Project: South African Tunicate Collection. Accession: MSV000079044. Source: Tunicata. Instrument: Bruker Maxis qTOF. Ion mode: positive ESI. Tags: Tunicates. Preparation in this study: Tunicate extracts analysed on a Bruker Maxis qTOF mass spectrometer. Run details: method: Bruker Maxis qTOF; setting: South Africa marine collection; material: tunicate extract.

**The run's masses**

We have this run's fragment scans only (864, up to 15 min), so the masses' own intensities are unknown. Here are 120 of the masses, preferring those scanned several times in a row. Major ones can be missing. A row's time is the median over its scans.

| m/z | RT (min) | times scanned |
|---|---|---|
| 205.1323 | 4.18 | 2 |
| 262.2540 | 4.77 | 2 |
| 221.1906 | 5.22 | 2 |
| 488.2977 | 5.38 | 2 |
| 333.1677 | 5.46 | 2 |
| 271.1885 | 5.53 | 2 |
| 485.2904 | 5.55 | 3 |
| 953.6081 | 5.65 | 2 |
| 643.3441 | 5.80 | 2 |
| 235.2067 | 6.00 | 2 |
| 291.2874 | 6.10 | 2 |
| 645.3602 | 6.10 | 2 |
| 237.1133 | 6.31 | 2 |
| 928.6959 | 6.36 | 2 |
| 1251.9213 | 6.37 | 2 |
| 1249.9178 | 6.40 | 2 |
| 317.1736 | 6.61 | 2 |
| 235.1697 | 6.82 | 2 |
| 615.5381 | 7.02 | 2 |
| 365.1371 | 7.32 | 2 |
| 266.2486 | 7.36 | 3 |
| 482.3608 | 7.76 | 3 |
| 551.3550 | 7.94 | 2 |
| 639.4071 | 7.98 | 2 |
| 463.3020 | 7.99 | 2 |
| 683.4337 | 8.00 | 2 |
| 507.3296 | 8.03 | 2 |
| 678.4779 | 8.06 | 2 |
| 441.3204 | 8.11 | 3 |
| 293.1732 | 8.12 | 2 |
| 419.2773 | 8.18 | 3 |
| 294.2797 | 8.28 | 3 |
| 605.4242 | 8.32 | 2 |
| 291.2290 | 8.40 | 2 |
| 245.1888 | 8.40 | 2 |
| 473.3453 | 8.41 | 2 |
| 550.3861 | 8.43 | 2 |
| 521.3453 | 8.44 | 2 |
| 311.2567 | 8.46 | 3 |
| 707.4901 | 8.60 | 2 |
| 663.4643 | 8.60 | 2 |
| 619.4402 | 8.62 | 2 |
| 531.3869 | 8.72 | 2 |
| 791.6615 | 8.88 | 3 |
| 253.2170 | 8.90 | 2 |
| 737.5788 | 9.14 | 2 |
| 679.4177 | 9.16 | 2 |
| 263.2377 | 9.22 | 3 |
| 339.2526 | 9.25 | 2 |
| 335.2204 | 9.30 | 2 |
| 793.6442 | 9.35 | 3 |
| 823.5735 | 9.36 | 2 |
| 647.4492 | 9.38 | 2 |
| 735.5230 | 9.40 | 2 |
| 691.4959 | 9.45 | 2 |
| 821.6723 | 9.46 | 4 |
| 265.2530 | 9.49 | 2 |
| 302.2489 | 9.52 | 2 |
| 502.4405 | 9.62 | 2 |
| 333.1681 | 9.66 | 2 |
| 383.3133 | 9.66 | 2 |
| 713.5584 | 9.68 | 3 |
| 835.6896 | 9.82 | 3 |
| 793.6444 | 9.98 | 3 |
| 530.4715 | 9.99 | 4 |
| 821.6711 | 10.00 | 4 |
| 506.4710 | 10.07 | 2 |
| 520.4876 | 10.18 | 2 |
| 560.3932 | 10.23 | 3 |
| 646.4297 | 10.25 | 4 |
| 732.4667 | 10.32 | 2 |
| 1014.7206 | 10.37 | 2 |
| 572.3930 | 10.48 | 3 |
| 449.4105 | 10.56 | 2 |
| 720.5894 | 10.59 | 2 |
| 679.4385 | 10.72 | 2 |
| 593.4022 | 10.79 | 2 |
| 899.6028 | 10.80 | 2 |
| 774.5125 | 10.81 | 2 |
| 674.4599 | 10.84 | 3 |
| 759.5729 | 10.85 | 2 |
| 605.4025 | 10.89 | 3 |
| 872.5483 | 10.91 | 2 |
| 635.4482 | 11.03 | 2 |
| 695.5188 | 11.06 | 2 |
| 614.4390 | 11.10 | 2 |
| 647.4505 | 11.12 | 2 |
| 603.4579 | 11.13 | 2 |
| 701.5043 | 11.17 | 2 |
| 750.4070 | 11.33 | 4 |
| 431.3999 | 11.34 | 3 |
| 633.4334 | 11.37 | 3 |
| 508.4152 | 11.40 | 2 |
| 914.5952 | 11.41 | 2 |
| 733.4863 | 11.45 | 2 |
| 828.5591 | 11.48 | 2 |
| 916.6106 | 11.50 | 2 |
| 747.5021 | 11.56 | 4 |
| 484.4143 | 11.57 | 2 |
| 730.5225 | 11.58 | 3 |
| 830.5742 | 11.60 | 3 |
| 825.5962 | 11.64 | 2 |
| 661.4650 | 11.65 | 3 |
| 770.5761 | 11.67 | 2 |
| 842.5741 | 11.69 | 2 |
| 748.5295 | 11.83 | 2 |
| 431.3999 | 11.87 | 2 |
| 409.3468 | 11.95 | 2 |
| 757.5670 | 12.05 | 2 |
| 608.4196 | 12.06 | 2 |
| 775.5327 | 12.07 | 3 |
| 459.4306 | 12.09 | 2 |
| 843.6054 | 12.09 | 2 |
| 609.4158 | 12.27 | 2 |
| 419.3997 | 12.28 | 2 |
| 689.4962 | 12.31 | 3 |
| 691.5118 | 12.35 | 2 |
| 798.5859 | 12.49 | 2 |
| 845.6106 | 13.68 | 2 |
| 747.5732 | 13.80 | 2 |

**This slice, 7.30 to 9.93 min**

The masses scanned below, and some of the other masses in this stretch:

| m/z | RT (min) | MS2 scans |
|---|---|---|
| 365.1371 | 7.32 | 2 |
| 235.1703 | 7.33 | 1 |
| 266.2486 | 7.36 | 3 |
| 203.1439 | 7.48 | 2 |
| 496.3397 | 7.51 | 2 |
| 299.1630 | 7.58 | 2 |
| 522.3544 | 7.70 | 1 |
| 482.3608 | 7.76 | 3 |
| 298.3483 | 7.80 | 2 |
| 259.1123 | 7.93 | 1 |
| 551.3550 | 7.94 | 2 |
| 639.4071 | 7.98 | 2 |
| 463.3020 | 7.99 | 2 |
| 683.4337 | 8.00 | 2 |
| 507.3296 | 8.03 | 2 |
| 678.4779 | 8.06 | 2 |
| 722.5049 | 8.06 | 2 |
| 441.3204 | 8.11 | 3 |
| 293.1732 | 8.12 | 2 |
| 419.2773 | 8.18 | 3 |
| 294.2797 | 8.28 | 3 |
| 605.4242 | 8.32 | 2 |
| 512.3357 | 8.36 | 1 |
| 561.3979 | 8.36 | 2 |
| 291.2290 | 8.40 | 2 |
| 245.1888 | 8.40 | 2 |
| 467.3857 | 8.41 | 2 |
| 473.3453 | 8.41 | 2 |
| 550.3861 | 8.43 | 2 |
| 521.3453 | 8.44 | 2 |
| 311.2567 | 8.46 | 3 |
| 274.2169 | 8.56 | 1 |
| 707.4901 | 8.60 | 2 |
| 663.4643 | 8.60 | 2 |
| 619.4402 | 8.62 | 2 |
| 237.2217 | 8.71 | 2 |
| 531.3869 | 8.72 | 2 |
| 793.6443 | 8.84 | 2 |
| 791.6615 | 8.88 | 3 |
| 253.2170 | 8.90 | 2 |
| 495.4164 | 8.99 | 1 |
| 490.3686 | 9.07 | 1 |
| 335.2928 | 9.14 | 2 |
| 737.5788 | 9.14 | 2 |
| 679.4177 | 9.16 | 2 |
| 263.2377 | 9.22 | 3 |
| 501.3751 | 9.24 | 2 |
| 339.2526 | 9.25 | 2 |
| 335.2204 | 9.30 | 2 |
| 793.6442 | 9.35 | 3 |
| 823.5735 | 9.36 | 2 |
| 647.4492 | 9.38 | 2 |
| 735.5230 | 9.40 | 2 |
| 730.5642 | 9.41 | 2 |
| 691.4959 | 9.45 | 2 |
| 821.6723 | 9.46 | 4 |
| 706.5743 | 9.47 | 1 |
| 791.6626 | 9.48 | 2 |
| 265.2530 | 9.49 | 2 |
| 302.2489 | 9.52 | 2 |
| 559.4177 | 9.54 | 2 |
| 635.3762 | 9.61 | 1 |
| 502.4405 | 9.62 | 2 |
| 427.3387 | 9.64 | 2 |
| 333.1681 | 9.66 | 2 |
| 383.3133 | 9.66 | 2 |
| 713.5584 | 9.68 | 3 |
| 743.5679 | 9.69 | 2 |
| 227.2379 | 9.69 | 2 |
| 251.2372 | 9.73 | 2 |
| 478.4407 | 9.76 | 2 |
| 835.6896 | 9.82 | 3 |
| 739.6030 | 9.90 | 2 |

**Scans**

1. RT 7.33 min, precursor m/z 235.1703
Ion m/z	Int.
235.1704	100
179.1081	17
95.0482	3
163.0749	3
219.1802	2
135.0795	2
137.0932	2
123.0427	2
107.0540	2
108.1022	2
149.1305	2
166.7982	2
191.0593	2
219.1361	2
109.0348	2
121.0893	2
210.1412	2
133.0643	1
Ion C15H23O2+, likely [M+H]+ of C15H22O2; structure open.
Peaks:
- 235.1704 = precursor
- 179.1081 = C11H15O2+ loss of C4H8
- 163.0749 = C10H11O2+ loss of C5H12
- 135.0795 = C9H11O+ loss of C6H12O
- 133.0643 = C9H9O+ loss of C6H14O
- 95.0482 = C6H7O+ loss of C9H16O

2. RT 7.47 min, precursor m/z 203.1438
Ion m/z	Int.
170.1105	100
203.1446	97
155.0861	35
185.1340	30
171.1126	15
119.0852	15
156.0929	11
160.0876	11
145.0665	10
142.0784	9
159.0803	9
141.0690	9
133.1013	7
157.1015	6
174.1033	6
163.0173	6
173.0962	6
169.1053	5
The ion is C14H19O+.
Peaks:
- 203.1446 = precursor
- 185.1340 = C14H17+ loss of H2O
- 173.0962 = C12H13O+ loss of C2H6
- 159.0803 = C11H11O+ loss of C3H8
- 157.1015 = C12H13+ loss of C2H6O
- 155.0861 = C12H11+
- 141.0690 = C11H9+
- 133.1013 = C10H13+ loss of C4H6O
- 119.0852 = C9H11+ loss of C5H8O

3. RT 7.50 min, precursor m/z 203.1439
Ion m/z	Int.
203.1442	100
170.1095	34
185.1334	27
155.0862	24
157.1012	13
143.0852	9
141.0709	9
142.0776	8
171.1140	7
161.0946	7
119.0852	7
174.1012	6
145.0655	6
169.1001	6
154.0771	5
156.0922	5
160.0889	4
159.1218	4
The ion is C14H19O+.
Peaks:
- 203.1442 = precursor
- 185.1334 = C14H17+ loss of H2O
- 169.1001 = C13H13+
- 157.1012 = C12H13+ loss of C2H6O
- 155.0862 = C12H11+
- 145.0655 = C10H9O+ loss of C4H10
- 143.0852 = C11H11+ loss of C3H8O
- 141.0709 = C11H9+
- 119.0852 = C9H11+ loss of C5H8O

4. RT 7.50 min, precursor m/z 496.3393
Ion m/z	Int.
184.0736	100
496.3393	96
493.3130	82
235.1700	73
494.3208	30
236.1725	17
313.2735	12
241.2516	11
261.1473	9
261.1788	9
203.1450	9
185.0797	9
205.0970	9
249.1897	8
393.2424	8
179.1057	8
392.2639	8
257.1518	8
Best ion formula, uncertain: C24H51NO7P+. Likely class: Glycerophospholipids.
Peaks:
- 496.3393 = precursor
- 393.2424 = C19H38O6P+ loss of C5H13NO
- 313.2735 = C19H37O3+ loss of C5H14NO4P
- 261.1473 = C16H21O3+
- 257.1518 = C10H26O5P+
- 241.2516 = C16H33O+
- 235.1700 = C15H23O2+
- 203.1450 = C14H19O+
- 184.0736 = C5H15NO4P+
- 179.1057 = C11H15O2+

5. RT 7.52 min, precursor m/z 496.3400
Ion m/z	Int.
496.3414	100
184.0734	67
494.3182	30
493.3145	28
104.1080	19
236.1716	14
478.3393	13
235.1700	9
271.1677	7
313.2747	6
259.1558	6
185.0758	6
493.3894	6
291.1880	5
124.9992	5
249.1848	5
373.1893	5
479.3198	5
[M+H]+ of LPC 16:0, C24H50NO7P (rule-based lipid annotation). Branching and the place of the chain on the backbone are not determined.
Peaks:
- 496.3414 = precursor
- 313.2747 = C19H37O3+ loss of C5H14NO4P
- 249.1848 = C16H25O2+
- 235.1700 = C15H23O2+
- 184.0734 = C5H15NO4P+
- 124.9992 = C2H6O4P+
- 104.1080 = C5H14NO+

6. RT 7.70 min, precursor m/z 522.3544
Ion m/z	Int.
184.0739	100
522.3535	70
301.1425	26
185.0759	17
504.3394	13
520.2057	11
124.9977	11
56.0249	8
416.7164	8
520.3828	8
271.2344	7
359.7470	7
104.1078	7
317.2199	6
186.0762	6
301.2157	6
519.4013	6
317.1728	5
Lipid: LPC 18:1 (C26H52NO7P, [M+H]+).
Peaks:
- 522.3535 = precursor
- 317.1728 = C12H30O7P+
- 301.1425 = C11H26O7P+
- 184.0739 = C5H15NO4P+
- 104.1078 = C5H14NO+

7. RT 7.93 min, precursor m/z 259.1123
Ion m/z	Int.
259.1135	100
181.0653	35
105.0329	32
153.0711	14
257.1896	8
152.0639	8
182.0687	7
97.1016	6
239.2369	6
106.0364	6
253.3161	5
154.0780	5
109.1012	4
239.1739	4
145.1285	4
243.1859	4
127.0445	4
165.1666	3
Ion C19H15O+, likely [M+H]+ of C19H14O; structure open. Likely class: Benzene and substituted derivatives.
Peaks:
- 259.1135 = precursor
- 181.0653 = C13H9O+ loss of C6H6
- 153.0711 = C12H9+ loss of C7H6O
- 105.0329 = C7H5O+ loss of C12H10
Possible structures for C19H14O [M+H]+ (probability):
- O=C(c1ccccc1)c1ccc(-c2ccccc2)cc1 0.42
- O=C(c1ccccc1)c1ccc2c3c(cccc13)CC2 0.03
- something else 0.55

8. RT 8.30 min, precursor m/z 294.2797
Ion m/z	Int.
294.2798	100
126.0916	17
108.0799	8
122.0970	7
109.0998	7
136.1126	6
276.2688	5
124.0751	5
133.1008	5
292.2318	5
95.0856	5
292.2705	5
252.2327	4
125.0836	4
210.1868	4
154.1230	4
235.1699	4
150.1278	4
Best ion formula, uncertain: C19H36NO+.
Peaks:
- 294.2798 = precursor
- 276.2688 = C19H34N+ loss of H2O
- 252.2327 = C16H30NO+ loss of C3H6
- 210.1868 = C13H24NO+ loss of C6H12
- 154.1230 = C9H16NO+ loss of C10H20
- 150.1278 = C10H16N+ loss of C9H20O
- 136.1126 = C9H14N+ loss of C10H22O
- 133.1008 = C10H13+
- 126.0916 = C7H12NO+ loss of C12H24
- 124.0751 = C7H10NO+ loss of C12H26
- 122.0970 = C8H12N+ loss of C11H24O
- 108.0799 = C7H10N+ loss of C12H26O
- 95.0856 = C7H11+ loss of C12H25NO

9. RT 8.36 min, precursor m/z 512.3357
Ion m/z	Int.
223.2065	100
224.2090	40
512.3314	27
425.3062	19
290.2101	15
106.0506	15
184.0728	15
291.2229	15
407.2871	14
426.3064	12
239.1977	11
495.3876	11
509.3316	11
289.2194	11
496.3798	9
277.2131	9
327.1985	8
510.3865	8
Best ion formula, uncertain: C24H51NO8P+. This spectrum alone may not be enough to confirm it.
Peaks:
- 512.3314 = precursor
- 223.2065 = C15H27O+
- 184.0728 = C5H15NO4P+
- 106.0506 = C3H8NO3+

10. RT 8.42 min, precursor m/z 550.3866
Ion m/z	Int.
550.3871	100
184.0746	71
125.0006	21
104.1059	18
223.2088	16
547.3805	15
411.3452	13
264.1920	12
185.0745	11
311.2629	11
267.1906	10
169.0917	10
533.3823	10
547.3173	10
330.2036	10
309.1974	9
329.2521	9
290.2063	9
Lipid: LPC 20:1 (C28H56NO7P, [M+H]+).
Peaks:
- 550.3871 = precursor
- 411.3452 = C25H47O4+ loss of C3H10NO3P
- 330.2036 = C13H33NO6P+
- 125.0006 = C2H6O4P+
- 104.1059 = C5H14NO+

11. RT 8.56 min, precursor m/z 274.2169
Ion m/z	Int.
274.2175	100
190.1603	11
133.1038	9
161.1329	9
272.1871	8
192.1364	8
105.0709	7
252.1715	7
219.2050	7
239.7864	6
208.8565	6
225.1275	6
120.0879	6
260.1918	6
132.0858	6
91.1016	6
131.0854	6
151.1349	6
Ion C18H28NO+, likely [M+H]+ of C18H27NO; structure open.

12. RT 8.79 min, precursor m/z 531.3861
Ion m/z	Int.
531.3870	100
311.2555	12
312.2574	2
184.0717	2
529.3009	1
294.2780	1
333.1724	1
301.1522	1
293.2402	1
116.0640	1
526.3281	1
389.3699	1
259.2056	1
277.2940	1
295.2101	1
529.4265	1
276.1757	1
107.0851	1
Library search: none. No formula scored well.

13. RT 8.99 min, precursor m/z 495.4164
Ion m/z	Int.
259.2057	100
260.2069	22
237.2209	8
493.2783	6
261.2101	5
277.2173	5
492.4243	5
The ion is C32H56NaO2+.
Peaks:
- 277.2173 = C18H29O2+

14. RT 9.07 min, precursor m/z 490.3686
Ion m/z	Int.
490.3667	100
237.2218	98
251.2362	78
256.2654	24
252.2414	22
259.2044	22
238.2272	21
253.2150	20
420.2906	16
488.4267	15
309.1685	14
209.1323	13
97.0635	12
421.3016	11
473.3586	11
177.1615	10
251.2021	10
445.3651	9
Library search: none. No formula scored well.

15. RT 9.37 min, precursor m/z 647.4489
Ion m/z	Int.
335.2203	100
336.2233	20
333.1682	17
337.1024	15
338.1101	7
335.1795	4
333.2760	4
The ion is C36H64NaO8+.
Peaks:
- 333.2760 = C20H38NaO2+

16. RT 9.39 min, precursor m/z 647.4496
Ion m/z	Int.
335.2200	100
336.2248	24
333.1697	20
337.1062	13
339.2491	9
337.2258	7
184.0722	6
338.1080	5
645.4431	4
The ion is C36H64NaO8+.
Peaks:
- 339.2491 = C18H36NaO4+

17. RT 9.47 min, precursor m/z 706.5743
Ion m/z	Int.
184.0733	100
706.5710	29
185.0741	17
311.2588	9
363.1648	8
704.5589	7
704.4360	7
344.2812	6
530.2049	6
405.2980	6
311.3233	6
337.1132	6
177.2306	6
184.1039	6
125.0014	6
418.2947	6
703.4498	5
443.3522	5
ether phosphatidylcholine; PC O-31:0; C39H80NO7P; [M+H]+.
Peaks:
- 706.5710 = precursor
- 344.2812 = C19H38NO4+
- 311.2588 = C19H35O3+
- 184.0733 = C5H15NO4P+
- 125.0014 = C2H6O4P+

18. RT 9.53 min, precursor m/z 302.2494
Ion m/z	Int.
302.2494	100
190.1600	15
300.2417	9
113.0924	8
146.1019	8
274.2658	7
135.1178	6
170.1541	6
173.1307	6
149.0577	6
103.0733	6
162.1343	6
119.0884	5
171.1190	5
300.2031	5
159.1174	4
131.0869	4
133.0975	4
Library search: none. No formula scored well. Small ions: 159.1174 C12H15+, 135.1178 C10H15+, 131.0869 C10H11+.

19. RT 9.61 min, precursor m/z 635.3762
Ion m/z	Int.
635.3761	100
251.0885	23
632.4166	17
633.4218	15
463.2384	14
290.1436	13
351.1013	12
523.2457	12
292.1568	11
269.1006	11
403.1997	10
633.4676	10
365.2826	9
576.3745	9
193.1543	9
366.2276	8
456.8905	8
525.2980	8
Best ion formula, uncertain: C33H56NaO10+. A better scan would help confirm this.

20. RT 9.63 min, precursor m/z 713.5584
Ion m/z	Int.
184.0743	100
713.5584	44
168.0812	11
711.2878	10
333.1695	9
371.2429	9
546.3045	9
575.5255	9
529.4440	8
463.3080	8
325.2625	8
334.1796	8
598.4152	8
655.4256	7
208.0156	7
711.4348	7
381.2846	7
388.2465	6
Best ion formula, uncertain: C40H78N2O6P+.
Peaks:
- 713.5584 = precursor
- 208.0156 = C9H7NO3P+
- 184.0743 = C5H15NO4P+
- 168.0812 = C12H10N+

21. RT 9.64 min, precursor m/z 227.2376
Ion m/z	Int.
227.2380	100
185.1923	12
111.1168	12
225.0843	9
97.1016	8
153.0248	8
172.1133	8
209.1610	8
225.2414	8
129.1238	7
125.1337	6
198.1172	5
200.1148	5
Best ion formula, uncertain: C15H31O+.

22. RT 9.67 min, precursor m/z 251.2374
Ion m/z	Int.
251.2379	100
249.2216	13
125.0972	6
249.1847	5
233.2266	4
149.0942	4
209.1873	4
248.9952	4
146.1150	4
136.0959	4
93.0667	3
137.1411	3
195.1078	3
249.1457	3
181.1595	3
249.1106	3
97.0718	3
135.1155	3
Best ion formula, uncertain: C17H31O+.

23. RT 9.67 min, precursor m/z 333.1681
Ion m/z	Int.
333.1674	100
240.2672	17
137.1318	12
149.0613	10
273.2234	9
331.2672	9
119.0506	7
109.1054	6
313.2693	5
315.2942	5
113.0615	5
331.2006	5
Best ion formula, uncertain: C19H25O5+. May be an in-source fragment.

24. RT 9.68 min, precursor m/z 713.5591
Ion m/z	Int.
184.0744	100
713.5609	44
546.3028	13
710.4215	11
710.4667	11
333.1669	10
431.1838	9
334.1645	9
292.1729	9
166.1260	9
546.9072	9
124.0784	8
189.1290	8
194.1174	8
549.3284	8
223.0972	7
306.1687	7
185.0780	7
Best ion formula, uncertain: C40H78N2O6P+.
Peaks:
- 713.5609 = precursor
- 194.1174 = C11H16NO2+
- 189.1290 = C13H17O+
- 184.0744 = C5H15NO4P+

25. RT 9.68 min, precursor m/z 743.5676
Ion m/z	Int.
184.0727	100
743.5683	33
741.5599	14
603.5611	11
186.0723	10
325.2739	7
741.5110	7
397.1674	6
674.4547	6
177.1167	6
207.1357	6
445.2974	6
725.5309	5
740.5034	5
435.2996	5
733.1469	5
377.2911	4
Likely the lipid SM 36:3;O3 (C41H79N2O7P, [M+H]+).
Peaks:
- 743.5683 = precursor
- 435.2996 = C21H44N2O5P+
- 325.2739 = C20H37O3+
- 207.1357 = C8H19N2O4+
- 184.0727 = C5H15NO4P+

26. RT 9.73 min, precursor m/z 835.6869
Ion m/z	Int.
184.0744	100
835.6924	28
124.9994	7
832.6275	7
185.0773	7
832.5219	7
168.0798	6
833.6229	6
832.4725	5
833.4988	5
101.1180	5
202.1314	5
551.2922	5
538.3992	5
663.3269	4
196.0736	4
Ion C46H96N2O8P+, likely [M+H]+ of C46H95N2O8P; structure open.
Peaks:
- 835.6924 = precursor
- 196.0736 = C6H15NO4P+
- 184.0744 = C5H15NO4P+

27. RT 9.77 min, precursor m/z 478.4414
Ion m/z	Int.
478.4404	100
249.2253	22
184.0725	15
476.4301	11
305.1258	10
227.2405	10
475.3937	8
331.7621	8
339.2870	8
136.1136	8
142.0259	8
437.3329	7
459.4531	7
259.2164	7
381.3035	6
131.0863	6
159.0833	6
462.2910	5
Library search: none. No formula scored well. Small ions: 136.1136 C9H14N+, 131.0863 C10H11+.

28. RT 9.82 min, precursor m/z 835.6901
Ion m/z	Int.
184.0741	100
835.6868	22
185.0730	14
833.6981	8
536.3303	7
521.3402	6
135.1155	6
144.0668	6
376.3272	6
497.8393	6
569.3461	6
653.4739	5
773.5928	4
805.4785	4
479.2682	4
Best ion formula, uncertain: C46H96N2O8P+. Likely class: Glycerophospholipids.
Peaks:
- 835.6868 = precursor
- 184.0741 = C5H15NO4P+
- 144.0668 = C6H10NO3+

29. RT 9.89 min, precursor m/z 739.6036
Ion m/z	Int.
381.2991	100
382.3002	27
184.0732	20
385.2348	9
The ion is C42H84NaO8+.

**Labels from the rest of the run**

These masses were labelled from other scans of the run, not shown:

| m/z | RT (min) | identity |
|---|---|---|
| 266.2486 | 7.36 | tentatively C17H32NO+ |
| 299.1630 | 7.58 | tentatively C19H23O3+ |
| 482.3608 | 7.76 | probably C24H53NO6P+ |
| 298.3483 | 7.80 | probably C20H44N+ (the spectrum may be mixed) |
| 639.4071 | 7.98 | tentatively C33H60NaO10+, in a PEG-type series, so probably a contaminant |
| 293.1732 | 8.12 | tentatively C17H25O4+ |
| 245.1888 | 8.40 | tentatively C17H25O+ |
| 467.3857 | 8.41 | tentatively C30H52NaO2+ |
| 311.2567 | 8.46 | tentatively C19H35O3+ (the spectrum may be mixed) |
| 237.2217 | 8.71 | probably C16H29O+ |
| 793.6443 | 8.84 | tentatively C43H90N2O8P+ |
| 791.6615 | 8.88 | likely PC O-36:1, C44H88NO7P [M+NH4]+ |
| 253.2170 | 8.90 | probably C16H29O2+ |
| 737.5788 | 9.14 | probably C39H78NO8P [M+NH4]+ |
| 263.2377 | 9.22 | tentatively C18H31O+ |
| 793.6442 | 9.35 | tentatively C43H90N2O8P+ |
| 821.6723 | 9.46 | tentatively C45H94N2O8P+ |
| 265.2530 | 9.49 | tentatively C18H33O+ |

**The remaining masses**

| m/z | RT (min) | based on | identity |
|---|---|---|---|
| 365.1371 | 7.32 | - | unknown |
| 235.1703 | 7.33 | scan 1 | probably C15H22O2 [M+H]+ |
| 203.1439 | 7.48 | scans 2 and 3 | C14H19O+ |
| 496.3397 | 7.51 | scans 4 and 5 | LPC 16:0, C24H50NO7P [M+H]+ |
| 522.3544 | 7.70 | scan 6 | LPC 18:1, C26H52NO7P [M+H]+ |
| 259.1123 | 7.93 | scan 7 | probably C19H14O [M+H]+ |
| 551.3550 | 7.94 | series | likely an ethoxylated polymer, one of a series with steps of C2H4O |
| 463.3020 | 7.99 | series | likely an ethoxylated polymer, one of a series with steps of C2H4O |
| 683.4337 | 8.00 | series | likely an ethoxylated polymer, one of a series with steps of C2H4O |
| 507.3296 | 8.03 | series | likely an ethoxylated polymer, one of a series with steps of C2H4O |
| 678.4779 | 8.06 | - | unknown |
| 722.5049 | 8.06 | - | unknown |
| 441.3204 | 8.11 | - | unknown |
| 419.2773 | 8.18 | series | likely an ethoxylated polymer, one of a series with steps of C2H4O |
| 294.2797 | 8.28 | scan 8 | tentatively C19H36NO+ |
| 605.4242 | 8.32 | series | likely an ethoxylated polymer, one of a series with steps of C2H4O |
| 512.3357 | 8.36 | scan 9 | tentatively C24H51NO8P+ |
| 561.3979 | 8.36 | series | likely an ethoxylated polymer, one of a series with steps of C2H4O |
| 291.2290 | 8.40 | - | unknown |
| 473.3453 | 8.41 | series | likely an ethoxylated polymer, one of a series with steps of C2H4O |
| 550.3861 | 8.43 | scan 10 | LPC 20:1, C28H56NO7P [M+H]+ |
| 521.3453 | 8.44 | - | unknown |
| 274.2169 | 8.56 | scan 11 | probably C18H27NO [M+H]+ |
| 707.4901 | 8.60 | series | likely an ethoxylated polymer, one of a series with steps of C2H4O |
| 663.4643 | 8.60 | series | likely an ethoxylated polymer, one of a series with steps of C2H4O |
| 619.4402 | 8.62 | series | likely an ethoxylated polymer, one of a series with steps of C2H4O |
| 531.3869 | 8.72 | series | likely an ethoxylated polymer, one of a series with steps of C2H4O |
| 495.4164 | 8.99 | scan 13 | C32H56NaO2+ |
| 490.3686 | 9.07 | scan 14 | unknown |
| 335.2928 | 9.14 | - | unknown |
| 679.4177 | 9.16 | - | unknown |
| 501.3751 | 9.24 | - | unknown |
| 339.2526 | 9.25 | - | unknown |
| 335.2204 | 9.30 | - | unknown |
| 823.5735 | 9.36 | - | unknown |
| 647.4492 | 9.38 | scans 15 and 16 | C36H64NaO8+ |
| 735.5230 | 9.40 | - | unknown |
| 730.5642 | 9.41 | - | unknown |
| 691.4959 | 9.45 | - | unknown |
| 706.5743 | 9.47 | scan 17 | PC O-31:0, C39H80NO7P [M+H]+ |
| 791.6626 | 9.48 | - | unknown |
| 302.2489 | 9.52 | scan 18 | unknown |
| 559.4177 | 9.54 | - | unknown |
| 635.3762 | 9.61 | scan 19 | tentatively C33H56NaO10+ |
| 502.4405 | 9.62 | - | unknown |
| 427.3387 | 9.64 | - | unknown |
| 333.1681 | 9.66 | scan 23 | tentatively C19H25O5+ |
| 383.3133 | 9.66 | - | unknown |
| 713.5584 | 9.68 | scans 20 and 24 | tentatively C40H78N2O6P+ |
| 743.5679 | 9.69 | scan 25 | likely SM 36:3;O3, C41H79N2O7P [M+H]+ |
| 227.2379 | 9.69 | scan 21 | tentatively C15H31O+ |
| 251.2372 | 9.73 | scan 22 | tentatively C17H31O+ |
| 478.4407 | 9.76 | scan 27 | unknown |
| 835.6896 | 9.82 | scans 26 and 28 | probably C46H95N2O8P [M+H]+ |
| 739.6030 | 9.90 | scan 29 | C42H84NaO8+ |